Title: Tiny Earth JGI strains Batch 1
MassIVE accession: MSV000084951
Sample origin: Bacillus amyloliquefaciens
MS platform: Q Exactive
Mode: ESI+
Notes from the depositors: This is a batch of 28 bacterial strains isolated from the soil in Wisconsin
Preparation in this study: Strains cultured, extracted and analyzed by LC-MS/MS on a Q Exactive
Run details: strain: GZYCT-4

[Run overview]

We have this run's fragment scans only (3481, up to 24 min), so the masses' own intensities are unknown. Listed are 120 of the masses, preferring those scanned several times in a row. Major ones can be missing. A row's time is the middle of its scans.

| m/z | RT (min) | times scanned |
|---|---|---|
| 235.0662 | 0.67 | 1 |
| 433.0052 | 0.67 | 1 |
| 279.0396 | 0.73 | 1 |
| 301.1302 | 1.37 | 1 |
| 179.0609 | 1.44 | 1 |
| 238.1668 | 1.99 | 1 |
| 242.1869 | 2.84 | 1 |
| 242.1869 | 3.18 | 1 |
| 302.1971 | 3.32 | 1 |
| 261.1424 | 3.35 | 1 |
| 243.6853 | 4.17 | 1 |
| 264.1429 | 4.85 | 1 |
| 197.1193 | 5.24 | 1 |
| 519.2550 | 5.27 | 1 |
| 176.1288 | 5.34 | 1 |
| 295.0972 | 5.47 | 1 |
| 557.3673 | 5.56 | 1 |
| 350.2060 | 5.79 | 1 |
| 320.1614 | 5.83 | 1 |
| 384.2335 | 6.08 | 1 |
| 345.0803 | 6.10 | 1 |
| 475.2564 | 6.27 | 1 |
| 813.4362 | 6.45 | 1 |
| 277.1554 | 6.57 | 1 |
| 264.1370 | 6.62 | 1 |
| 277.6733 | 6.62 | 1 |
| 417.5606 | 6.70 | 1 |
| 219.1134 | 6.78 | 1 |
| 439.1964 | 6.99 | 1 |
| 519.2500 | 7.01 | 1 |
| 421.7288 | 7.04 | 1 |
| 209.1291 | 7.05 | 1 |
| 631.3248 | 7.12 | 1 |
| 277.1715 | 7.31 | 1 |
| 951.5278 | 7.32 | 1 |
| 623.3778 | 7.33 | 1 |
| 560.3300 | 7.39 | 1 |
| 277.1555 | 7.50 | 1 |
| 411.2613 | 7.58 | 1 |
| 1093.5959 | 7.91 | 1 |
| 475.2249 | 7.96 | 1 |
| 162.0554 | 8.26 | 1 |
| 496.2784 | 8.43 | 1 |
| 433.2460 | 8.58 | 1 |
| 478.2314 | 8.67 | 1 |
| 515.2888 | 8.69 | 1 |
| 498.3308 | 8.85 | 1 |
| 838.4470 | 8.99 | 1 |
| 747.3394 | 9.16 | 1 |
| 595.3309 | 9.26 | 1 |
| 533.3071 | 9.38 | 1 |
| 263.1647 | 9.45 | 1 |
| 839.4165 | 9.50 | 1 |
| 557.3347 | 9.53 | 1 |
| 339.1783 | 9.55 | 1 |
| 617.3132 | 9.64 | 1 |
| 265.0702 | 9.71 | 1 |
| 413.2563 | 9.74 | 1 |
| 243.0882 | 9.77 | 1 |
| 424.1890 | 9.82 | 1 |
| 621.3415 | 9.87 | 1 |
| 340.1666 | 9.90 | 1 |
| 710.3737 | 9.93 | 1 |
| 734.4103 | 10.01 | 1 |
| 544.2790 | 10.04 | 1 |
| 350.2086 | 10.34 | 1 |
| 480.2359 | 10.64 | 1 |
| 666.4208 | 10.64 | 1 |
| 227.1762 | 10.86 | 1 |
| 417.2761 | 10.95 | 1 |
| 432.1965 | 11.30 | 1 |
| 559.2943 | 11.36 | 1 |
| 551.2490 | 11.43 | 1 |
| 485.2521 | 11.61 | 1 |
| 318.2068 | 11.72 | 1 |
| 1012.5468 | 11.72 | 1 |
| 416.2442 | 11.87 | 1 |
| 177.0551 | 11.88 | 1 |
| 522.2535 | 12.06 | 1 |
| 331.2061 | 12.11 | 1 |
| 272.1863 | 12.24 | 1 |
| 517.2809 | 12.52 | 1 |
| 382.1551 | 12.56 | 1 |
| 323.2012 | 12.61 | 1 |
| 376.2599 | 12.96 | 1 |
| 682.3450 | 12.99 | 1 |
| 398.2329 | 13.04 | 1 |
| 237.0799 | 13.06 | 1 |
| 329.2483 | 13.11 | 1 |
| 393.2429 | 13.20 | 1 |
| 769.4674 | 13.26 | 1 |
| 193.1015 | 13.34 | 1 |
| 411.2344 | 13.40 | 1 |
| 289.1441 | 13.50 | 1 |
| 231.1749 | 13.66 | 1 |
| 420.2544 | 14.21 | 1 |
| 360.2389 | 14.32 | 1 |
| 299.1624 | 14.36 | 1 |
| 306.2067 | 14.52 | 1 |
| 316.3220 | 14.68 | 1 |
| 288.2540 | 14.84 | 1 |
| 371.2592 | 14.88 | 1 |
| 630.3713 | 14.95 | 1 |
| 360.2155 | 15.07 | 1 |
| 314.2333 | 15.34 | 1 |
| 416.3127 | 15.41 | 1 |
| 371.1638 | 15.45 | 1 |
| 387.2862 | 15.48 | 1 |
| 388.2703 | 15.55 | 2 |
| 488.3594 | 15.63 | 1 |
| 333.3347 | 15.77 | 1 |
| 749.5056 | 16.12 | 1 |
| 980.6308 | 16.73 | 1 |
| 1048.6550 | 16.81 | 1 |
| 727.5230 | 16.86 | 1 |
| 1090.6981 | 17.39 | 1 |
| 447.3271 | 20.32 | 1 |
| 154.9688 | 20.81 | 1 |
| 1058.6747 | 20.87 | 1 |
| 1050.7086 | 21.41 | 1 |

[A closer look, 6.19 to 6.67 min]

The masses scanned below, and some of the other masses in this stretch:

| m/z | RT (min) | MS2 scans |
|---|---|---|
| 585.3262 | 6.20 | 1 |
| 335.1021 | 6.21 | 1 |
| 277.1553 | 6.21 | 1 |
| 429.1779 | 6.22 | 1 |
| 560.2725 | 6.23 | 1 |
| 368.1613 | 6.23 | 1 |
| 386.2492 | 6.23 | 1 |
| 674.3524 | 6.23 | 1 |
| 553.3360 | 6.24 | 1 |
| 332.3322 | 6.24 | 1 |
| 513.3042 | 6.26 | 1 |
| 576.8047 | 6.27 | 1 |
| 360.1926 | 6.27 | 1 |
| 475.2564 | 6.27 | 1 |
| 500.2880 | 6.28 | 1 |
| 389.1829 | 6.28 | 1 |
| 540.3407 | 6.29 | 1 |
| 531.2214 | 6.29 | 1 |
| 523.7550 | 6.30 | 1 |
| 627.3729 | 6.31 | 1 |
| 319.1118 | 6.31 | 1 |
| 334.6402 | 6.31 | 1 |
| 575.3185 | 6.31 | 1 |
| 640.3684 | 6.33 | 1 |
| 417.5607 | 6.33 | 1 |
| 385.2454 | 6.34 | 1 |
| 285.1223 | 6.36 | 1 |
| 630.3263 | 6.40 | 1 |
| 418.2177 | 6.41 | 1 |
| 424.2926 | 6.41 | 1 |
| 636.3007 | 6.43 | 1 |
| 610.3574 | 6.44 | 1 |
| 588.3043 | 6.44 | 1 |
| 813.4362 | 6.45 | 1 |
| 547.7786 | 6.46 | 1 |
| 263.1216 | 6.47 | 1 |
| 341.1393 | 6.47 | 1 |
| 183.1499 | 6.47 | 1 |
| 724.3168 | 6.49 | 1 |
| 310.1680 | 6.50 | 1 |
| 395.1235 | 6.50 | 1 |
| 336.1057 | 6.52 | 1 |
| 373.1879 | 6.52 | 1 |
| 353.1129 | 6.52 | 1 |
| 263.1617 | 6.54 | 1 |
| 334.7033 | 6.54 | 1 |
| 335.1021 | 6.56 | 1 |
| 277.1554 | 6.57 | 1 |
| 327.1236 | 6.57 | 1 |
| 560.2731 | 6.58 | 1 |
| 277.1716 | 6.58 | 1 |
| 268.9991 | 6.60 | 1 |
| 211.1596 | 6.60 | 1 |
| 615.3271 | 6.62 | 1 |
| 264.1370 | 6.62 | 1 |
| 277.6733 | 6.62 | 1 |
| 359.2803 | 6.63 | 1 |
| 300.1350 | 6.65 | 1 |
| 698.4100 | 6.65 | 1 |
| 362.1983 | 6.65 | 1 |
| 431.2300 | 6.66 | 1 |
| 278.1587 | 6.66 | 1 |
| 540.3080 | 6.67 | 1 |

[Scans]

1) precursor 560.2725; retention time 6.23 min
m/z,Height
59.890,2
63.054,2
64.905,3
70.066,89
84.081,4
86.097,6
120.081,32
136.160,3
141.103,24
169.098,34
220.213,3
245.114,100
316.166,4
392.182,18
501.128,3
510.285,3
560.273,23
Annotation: [M+H]+ of C27H37N5O8; a weak lead is CC(N)C(=O)N1CCCC1C(=O)NC(Cc1ccccc1)C(=O)N1CCCC1C(=O)NC(CCC(=O)O)C(=O)O or something close to it. Confidence 0.59. Likely class: Polypeptides.
Peak formulas, by exact mass:
560.273 = C27H38N5O8+ precursor
392.182 = C19H26N3O6+
245.114 = C10H17N2O5+
169.098 = C8H13N2O2+
141.103 = C7H13N2O+
120.081 = C8H10N+
86.097 = C5H12N+
70.066 = C4H8N+

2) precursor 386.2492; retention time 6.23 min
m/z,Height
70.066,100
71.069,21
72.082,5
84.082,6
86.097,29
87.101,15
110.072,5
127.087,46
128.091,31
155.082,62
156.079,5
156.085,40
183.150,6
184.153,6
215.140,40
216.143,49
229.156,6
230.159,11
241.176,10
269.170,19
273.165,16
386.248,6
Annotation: C18H33N4O5+; most likely C18H32N4O5 as [M+H]+. No structure assigned. Confidence 0.91. Likely class: Polypeptides. The selected precursor is its M+1 isotope peak.

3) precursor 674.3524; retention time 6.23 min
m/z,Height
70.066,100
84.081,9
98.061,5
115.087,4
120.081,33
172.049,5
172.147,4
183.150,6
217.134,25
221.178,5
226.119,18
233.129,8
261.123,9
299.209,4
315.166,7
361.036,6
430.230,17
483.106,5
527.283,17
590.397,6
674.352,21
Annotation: [M+H]+ of C32H47N7O9; a weak lead is CC(C)C(NC(=O)C(CO)NC(=O)C(CCC(N)=O)NC(=O)C1CCCN1C(=O)C1CCCN1C(=O)C(N)Cc1ccccc1)C(=O)O or something close to it. Confidence 0.66. Likely class: Polypeptides.
Peak formulas, by exact mass:
674.352 = C32H48N7O9+ precursor
527.283 = C23H39N6O8+
430.230 = C18H32N5O7+
315.166 = C12H27O9+
299.209 = C14H27N4O3+
233.129 = C13H17N2O2+
226.119 = C10H16N3O3+
217.134 = C13H17N2O+
183.150 = C10H19N2O+
120.081 = C8H10N+
115.087 = C5H11N2O+
98.061 = C5H8NO+
84.081 = C5H10N+
70.066 = C4H8N+

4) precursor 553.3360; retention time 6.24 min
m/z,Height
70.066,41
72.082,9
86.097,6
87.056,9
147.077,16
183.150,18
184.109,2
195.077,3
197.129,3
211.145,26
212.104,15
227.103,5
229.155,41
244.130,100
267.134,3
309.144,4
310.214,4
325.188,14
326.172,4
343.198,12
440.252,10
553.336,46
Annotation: C26H45N6O7+; most likely C26H44N6O7 as [M+H]+. No structure assigned. Confidence 0.81.
Chance of each structure for C26H44N6O7 [M+H]+:
CC(C)CC(N)C(=O)N1CCCC1C(=O)NC(C(=O)N1CCCC1C(=O)NC(CCC(N)=O)C(=O)O)C(C)C, p=0.20
none of these, p=0.80
Peak formulas, by exact mass:
553.336 = C26H45N6O7+ precursor
440.252 = C20H34N5O6+
343.198 = C15H27N4O5+
325.188 = C15H25N4O4+
244.130 = C10H18N3O4+
229.155 = C11H21N2O3+
227.103 = C10H15N2O4+
212.104 = C9H14N3O3+
211.145 = C11H19N2O2+
183.150 = C10H19N2O+
147.077 = C5H11N2O3+
87.056 = C3H7N2O+
86.097 = C5H12N+
72.082 = C4H10N+
70.066 = C4H8N+

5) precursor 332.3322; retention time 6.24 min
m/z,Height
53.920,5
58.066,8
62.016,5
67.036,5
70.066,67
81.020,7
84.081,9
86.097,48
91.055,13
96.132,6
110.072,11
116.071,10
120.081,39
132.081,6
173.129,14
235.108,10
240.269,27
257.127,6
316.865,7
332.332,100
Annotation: [M]+ of C23H42N; a weak lead is Benzyl-dimethyl-tetradecylammonium, CCCCCCCCCCCCCC[N+](C)(C)Cc1ccccc1 or something close to it. Confidence 0.69. Likely class: Benzene and substituted derivatives.
Chance of each structure for C23H42N [M]+:
Benzyl-dimethyl-tetradecylammonium, CCCCCCCCCCCCCC[N+](C)(C)Cc1ccccc1, p=0.35
none of these, p=0.65
Peak formulas, by exact mass:
332.332 = C23H42N+ precursor
240.269 = C16H34N+ loss of C7H8
120.081 = C8H10N+
91.055 = C7H7+
86.097 = C5H12N+
84.081 = C5H10N+
70.066 = C4H8N+
58.066 = C3H8N+

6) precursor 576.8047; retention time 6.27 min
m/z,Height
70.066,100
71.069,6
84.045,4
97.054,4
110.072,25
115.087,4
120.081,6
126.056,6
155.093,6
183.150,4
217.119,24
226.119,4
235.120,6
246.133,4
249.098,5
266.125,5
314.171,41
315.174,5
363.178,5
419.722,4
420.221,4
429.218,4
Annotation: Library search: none. No confident formula. By mass alone: 155.093 C6H11N4O+, 126.056 C6H8NO2+, 120.081 C8H10N+, 110.072 C5H8N3+. Often a marker: 110.072 (histidine immonium); isomers are possible.

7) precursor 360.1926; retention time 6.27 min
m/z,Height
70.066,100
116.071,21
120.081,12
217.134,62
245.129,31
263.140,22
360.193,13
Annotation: Likely Phe-Pro-Pro, NC(Cc1ccccc1)C(=O)N1CCCC1C(=O)N1CCCC1C(=O)O or a close isomer (C19H25N3O4, [M+H]+). Confidence 0.73. Likely class: Polypeptides.
Peak formulas, by exact mass:
360.193 = C19H26N3O4+ precursor
263.140 = C14H19N2O3+ loss of C5H7NO
245.129 = C14H17N2O2+
217.134 = C13H17N2O+
120.081 = C8H10N+
116.071 = C5H10NO2+
70.066 = C4H8N+

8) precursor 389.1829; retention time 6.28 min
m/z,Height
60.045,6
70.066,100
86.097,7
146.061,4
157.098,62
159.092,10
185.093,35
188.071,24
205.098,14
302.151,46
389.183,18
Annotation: [M+H]+ of C19H24N4O5; a weak lead is NC(CO)C(=O)N1CCCC1C(=O)NC(Cc1c[nH]c2ccccc12)C(=O)O or something close to it. Confidence 0.57. Likely class: Carboxylic acids and derivatives.
Peak formulas, by exact mass:
389.183 = C19H25N4O5+ precursor
302.151 = C16H20N3O3+ loss of C3H5NO2
205.098 = C11H13N2O2+
188.071 = C11H10NO2+
185.093 = C8H13N2O3+
159.092 = C10H11N2+
157.098 = C7H13N2O2+
86.097 = C5H12N+
70.066 = C4H8N+
60.045 = C2H6NO+

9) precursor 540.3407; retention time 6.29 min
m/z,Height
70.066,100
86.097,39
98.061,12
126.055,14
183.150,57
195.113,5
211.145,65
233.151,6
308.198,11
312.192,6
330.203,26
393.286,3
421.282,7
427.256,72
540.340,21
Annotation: [M+H]+ of C26H45N5O7; a weak lead is CCC(C)C(N)C(=O)N1CCCC1C(=O)N1CCCC1C(=O)NC(CC(C)C)C(=O)NC(C(=O)O)C(C)O or something close to it. Confidence 0.52. Likely class: Polypeptides.
Chance of each structure for C26H45N5O7 [M+H]+:
CCC(C)C(N)C(=O)N1CCCC1C(=O)N1CCCC1C(=O)NC(CC(C)C)C(=O)NC(C(=O)O)C(C)O, p=0.28
CCC(C)C(N)C(=O)N1CCCC1C(=O)N1CCCC1C(=O)NC(C(=O)NC(C(=O)O)C(C)O)C(C)CC (in silico), p=0.03
CC(C)CC(N)C(=O)N1CCCC1C(=O)N1CCCC1C(=O)NC(CC(C)C)C(=O)NC(C(=O)O)C(C)O (in silico), p=0.03
none of these, p=0.66
Peak formulas, by exact mass:
540.340 = C26H46N5O7+ precursor
427.256 = C20H35N4O6+
421.282 = C22H37N4O4+
330.203 = C15H28N3O5+
312.192 = C15H26N3O4+
308.198 = C16H26N3O3+
233.151 = C10H21N2O4+
211.145 = C11H19N2O2+
195.113 = C10H15N2O2+
183.150 = C10H19N2O+
126.055 = C6H8NO2+
98.061 = C5H8NO+
86.097 = C5H12N+
70.066 = C4H8N+

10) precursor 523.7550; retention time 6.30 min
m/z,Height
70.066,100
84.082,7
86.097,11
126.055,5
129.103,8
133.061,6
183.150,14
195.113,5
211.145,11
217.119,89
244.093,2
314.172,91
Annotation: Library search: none. No confident formula. By mass alone: 129.103 C6H13N2O+, 126.055 C6H8NO2+, 86.097 C5H12N+, 84.082 C5H10N+.

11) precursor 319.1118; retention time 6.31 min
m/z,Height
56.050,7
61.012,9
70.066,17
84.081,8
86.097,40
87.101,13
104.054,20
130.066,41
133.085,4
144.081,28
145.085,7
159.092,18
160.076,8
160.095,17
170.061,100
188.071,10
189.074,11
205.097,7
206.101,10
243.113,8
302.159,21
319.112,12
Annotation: Best ion formula, uncertain: C16H19N2O3S+. Confidence 0.68.
Chance of each structure for C16H20N2O4S [M+H-H2O]+:
CSCCC(NC(=O)C(O)Cc1c[nH]c2ccccc12)C(=O)O (in silico), p=0.18
none of these, p=0.82
Peak formulas, by exact mass:
319.112 = C16H19N2O3S+ precursor
243.113 = C14H15N2O2+ loss of C2H4OS
206.101 = C12H16NS+
205.097 = C11H13N2O2+
189.074 = C12H13S+
188.071 = C11H10NO2+
170.061 = C11H8NO+
160.076 = C10H10NO+
159.092 = C10H11N2+
144.081 = C10H10N+
130.066 = C9H8N+
104.054 = C4H10NS+
86.097 = C5H12N+
84.081 = C5H10N+
70.066 = C4H8N+
61.012 = C2H5S+
56.050 = C3H6N+

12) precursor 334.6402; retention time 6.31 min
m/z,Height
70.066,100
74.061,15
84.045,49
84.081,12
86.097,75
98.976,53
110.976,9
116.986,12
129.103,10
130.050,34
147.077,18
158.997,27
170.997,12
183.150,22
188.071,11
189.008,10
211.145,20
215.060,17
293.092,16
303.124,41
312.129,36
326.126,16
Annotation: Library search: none. No confident formula. By mass alone: 130.050 C5H8NO3+, 129.103 C6H13N2O+, 86.097 C5H12N+, 84.081 C5H10N+, 84.045 C4H6NO+. Often a marker: 86.097 (leucine or isoleucine immonium), 84.045 (glutamate or glutamine fragment); isomers are possible.

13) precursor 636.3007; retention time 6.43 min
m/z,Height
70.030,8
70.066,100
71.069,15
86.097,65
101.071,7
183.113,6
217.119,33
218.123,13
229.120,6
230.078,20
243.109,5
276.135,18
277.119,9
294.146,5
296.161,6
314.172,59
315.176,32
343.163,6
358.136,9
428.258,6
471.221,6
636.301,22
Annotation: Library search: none. No confident formula. By mass alone: 101.071 C4H9N2O+, 86.097 C5H12N+. Often a marker: 86.097 (leucine or isoleucine immonium); isomers are possible.

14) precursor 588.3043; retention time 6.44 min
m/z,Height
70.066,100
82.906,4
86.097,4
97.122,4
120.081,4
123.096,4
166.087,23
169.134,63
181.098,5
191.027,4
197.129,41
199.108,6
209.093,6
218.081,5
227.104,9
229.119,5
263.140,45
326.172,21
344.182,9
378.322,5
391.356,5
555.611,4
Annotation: [M+H]+ of C29H41N5O8; a weak lead is CC(C)C(NC(=O)C1CCCN1)C(=O)NC(CCC(=O)O)C(=O)N1CCCC1C(=O)NC(Cc1ccccc1)C(=O)O or something close to it. Confidence 0.52.
Chance of each structure for C29H41N5O8 [M+H]+:
CC(C)C(NC(=O)C1CCCN1)C(=O)NC(CCC(=O)O)C(=O)N1CCCC1C(=O)NC(Cc1ccccc1)C(=O)O, p=0.34
CC(C)C(N)C(=O)N1CCCC1C(=O)NC(CCC(=O)O)C(=O)N1CCCC1C(=O)NC(Cc1ccccc1)C(=O)O (in silico), p=0.06
none of these, p=0.60
Peak formulas, by exact mass:
344.182 = C15H26N3O6+
326.172 = C15H24N3O5+
263.140 = C14H19N2O3+
229.119 = C10H17N2O4+
227.104 = C10H15N2O4+
218.081 = C12H12NO3+
209.093 = C10H13N2O3+
199.108 = C9H15N2O3+
197.129 = C10H17N2O2+
181.098 = C9H13N2O2+
169.134 = C9H17N2O+
166.087 = C9H12NO2+
120.081 = C8H10N+
86.097 = C5H12N+
70.066 = C4H8N+

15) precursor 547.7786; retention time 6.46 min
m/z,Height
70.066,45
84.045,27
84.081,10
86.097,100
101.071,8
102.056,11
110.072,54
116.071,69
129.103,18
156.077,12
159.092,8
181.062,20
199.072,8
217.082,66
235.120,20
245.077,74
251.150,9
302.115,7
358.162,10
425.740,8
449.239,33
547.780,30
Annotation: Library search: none. No confident formula. By mass alone: 159.092 C10H11N2+, 156.077 C6H10N3O2+, 129.103 C6H13N2O+, 116.071 C5H10NO2+, 110.072 C5H8N3+, 102.056 C4H8NO2+, 101.071 C4H9N2O+, 86.097 C5H12N+, 84.081 C5H10N+. Often a marker: 110.072 (histidine immonium), 86.097 (leucine or isoleucine immonium); isomers are possible.

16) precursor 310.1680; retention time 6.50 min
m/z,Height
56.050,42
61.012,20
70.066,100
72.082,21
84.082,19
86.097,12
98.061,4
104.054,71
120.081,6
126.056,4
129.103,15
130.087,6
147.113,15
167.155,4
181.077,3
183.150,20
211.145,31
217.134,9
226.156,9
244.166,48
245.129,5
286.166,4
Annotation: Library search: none. No confident formula. By mass alone: 130.087 C6H12NO2+, 129.103 C6H13N2O+, 120.081 C8H10N+, 86.097 C5H12N+, 84.082 C5H10N+. Often a marker: 84.082 (lysine or pipecolate immonium); isomers are possible.

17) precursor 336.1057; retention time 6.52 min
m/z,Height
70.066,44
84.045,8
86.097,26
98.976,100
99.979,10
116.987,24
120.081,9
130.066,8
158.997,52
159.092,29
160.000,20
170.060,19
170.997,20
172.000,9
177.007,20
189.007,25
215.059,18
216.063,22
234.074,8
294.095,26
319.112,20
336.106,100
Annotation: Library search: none. No confident formula. Precursor loses C2H2O to 294.095. By mass alone: 159.092 C10H11N2+, 130.066 C9H8N+, 120.081 C8H10N+, 86.097 C5H12N+, 84.045 C4H6NO+. Often a marker: 159.092 (tryptophan immonium), 86.097 (leucine or isoleucine immonium); isomers are possible.

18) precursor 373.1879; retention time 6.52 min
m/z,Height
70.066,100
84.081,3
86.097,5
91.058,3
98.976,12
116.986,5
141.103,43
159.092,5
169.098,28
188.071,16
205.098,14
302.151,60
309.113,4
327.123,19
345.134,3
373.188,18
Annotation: [M+H]+ of C19H24N4O4; a weak lead is CC(N)C(=O)N1CCCC1C(=O)NC(Cc1c[nH]c2ccccc12)C(=O)O or something close to it. Confidence 0.52. Likely class: Carboxylic acids and derivatives.
Peak formulas, by exact mass:
373.188 = C19H25N4O4+ precursor
327.123 = C17H17N3O4+•
302.151 = C16H20N3O3+ loss of C3H5NO
205.098 = C11H13N2O2+
188.071 = C11H10NO2+
169.098 = C8H13N2O2+
159.092 = C10H11N2+
141.103 = C7H13N2O+
86.097 = C5H12N+
70.066 = C4H8N+

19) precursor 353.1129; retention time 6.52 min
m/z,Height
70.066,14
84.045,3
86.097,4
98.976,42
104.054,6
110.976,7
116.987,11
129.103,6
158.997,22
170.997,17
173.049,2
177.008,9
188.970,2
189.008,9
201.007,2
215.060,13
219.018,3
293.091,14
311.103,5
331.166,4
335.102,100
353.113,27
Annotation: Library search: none. No confident formula. Precursor loses H2O to 335.102, C2H4O2 to 293.091. By mass alone: 129.103 C6H13N2O+.

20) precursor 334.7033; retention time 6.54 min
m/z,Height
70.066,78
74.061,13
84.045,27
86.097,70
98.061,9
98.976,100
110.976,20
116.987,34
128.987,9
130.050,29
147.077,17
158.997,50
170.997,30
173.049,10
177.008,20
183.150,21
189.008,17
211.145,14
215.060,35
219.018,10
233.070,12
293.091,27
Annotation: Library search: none. No confident formula. By mass alone: 130.050 C5H8NO3+, 98.061 C5H8NO+, 86.097 C5H12N+, 84.045 C4H6NO+. Often a marker: 86.097 (leucine or isoleucine immonium), 84.045 (glutamate or glutamine fragment); isomers are possible.

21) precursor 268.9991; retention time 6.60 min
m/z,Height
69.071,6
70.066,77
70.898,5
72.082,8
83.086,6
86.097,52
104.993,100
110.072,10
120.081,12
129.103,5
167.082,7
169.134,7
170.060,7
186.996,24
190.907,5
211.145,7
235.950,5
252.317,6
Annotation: Likely salt cluster ion: C6H9O6Na4+. Confidence 0.97.

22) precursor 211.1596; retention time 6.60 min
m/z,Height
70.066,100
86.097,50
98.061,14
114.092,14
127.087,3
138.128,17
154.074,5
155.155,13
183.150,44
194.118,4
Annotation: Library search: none. No confident formula.

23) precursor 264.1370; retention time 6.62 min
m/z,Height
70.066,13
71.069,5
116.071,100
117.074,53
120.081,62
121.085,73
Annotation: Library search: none. No confident formula. By mass alone: 120.081 C8H10N+, 116.071 C5H10NO2+. Often a marker: 120.081 (phenylalanine immonium); isomers are possible.

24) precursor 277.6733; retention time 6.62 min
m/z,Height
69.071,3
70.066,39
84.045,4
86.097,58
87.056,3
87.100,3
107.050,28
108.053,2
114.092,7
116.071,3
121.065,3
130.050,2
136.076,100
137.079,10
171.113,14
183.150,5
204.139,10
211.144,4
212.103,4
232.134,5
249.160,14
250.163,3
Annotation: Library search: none. No confident formula.

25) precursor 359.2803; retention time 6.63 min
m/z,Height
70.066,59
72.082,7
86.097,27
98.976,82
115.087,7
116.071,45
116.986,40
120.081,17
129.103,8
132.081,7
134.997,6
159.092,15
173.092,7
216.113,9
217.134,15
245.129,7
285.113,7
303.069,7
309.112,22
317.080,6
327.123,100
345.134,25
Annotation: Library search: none. No confident formula. By mass alone: 159.092 C10H11N2+, 132.081 C9H10N+, 129.103 C6H13N2O+, 120.081 C8H10N+, 116.071 C5H10NO2+, 115.087 C5H11N2O+, 86.097 C5H12N+. Often a marker: 159.092 (tryptophan immonium), 120.081 (phenylalanine immonium), 86.097 (leucine or isoleucine immonium); isomers are possible.

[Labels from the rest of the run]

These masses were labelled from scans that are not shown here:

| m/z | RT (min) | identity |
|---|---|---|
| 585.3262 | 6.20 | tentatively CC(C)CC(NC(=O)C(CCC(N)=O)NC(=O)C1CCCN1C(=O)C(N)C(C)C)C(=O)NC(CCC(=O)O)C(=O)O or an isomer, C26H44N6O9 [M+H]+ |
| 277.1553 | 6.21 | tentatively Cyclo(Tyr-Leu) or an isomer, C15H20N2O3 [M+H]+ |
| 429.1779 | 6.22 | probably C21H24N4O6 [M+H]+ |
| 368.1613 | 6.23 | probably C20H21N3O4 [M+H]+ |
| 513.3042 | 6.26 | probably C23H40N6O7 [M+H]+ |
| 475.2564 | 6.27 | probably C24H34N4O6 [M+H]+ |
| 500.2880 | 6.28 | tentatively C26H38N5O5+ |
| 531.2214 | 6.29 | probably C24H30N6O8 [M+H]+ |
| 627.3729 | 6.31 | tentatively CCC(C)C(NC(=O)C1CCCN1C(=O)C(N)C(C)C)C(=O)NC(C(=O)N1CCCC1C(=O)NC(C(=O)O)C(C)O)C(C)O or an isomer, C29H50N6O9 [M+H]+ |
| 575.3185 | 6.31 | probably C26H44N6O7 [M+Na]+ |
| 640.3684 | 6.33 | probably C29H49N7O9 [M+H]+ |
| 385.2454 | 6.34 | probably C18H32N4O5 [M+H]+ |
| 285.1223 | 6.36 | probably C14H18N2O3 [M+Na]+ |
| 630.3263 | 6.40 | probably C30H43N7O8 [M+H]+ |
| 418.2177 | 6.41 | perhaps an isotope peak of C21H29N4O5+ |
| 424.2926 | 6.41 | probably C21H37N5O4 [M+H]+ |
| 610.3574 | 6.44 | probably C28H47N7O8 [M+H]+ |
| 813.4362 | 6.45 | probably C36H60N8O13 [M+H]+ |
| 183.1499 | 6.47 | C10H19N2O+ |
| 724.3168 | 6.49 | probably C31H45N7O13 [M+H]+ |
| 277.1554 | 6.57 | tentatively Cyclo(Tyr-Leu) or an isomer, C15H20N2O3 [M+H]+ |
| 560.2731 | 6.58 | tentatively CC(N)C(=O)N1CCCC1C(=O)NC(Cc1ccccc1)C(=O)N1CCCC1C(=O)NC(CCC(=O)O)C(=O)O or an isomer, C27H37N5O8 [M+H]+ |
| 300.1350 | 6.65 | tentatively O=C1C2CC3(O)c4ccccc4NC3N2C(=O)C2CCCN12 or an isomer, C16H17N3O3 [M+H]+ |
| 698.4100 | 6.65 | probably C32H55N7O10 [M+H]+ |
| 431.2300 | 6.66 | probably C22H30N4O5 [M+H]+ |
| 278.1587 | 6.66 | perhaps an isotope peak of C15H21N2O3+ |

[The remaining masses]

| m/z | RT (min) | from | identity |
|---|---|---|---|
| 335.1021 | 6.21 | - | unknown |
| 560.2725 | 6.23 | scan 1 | tentatively CC(N)C(=O)N1CCCC1C(=O)NC(Cc1ccccc1)C(=O)N1CCCC1C(=O)NC(CCC(=O)O)C(=O)O or an isomer, C27H37N5O8 [M+H]+ |
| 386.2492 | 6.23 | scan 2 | perhaps an isotope peak of C18H33N4O5+ |
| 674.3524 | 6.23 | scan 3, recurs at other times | tentatively CC(C)C(NC(=O)C(CO)NC(=O)C(CCC(N)=O)NC(=O)C1CCCN1C(=O)C1CCCN1C(=O)C(N)Cc1ccccc1)C(=O)O or an isomer, C32H47N7O9 [M+H]+ (perhaps background, or a peak's tail) |
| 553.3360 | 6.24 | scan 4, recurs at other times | probably C26H44N6O7 [M+H]+ (perhaps background, or a peak's tail) |
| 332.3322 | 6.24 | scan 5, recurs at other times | tentatively Benzyl-dimethyl-tetradecylammonium or an isomer, C23H42N [M]+, usually a lab contaminant (perhaps background, or a peak's tail) |
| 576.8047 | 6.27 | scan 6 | unknown |
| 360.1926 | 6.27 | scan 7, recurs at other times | likely Phe-Pro-Pro or an isomer, C19H25N3O4 [M+H]+ (perhaps background, or a peak's tail) |
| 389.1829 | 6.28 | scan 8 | tentatively NC(CO)C(=O)N1CCCC1C(=O)NC(Cc1c[nH]c2ccccc12)C(=O)O or an isomer, C19H24N4O5 [M+H]+ |
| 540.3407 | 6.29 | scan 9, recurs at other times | tentatively CCC(C)C(N)C(=O)N1CCCC1C(=O)N1CCCC1C(=O)NC(CC(C)C)C(=O)NC(C(=O)O)C(C)O or an isomer, C26H45N5O7 [M+H]+ (perhaps background, or a peak's tail) |
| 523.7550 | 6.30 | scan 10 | unknown |
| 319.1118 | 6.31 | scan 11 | tentatively C16H19N2O3S+ |
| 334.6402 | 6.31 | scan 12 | unknown |
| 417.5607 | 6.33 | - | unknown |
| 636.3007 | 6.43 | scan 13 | unknown |
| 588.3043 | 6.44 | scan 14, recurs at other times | tentatively CC(C)C(NC(=O)C1CCCN1)C(=O)NC(CCC(=O)O)C(=O)N1CCCC1C(=O)NC(Cc1ccccc1)C(=O)O or an isomer, C29H41N5O8 [M+H]+ (perhaps background, or a peak's tail) |
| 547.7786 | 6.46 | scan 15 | unknown |
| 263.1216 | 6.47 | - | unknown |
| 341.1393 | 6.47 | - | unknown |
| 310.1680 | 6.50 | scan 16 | unknown |
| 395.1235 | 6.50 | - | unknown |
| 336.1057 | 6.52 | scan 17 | unknown |
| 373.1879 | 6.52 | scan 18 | tentatively CC(N)C(=O)N1CCCC1C(=O)NC(Cc1c[nH]c2ccccc12)C(=O)O or an isomer, C19H24N4O4 [M+H]+ |
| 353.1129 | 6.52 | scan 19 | unknown |
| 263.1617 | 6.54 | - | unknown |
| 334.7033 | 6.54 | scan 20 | unknown |
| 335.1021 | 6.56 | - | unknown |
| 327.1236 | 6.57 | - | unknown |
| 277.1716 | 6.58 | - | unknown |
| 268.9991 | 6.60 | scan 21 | probably a salt cluster ion |
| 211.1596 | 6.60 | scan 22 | unknown |
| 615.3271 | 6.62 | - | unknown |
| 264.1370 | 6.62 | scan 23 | unknown |
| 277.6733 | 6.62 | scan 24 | unknown |
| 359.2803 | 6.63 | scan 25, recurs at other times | unknown (perhaps background, or a peak's tail) |
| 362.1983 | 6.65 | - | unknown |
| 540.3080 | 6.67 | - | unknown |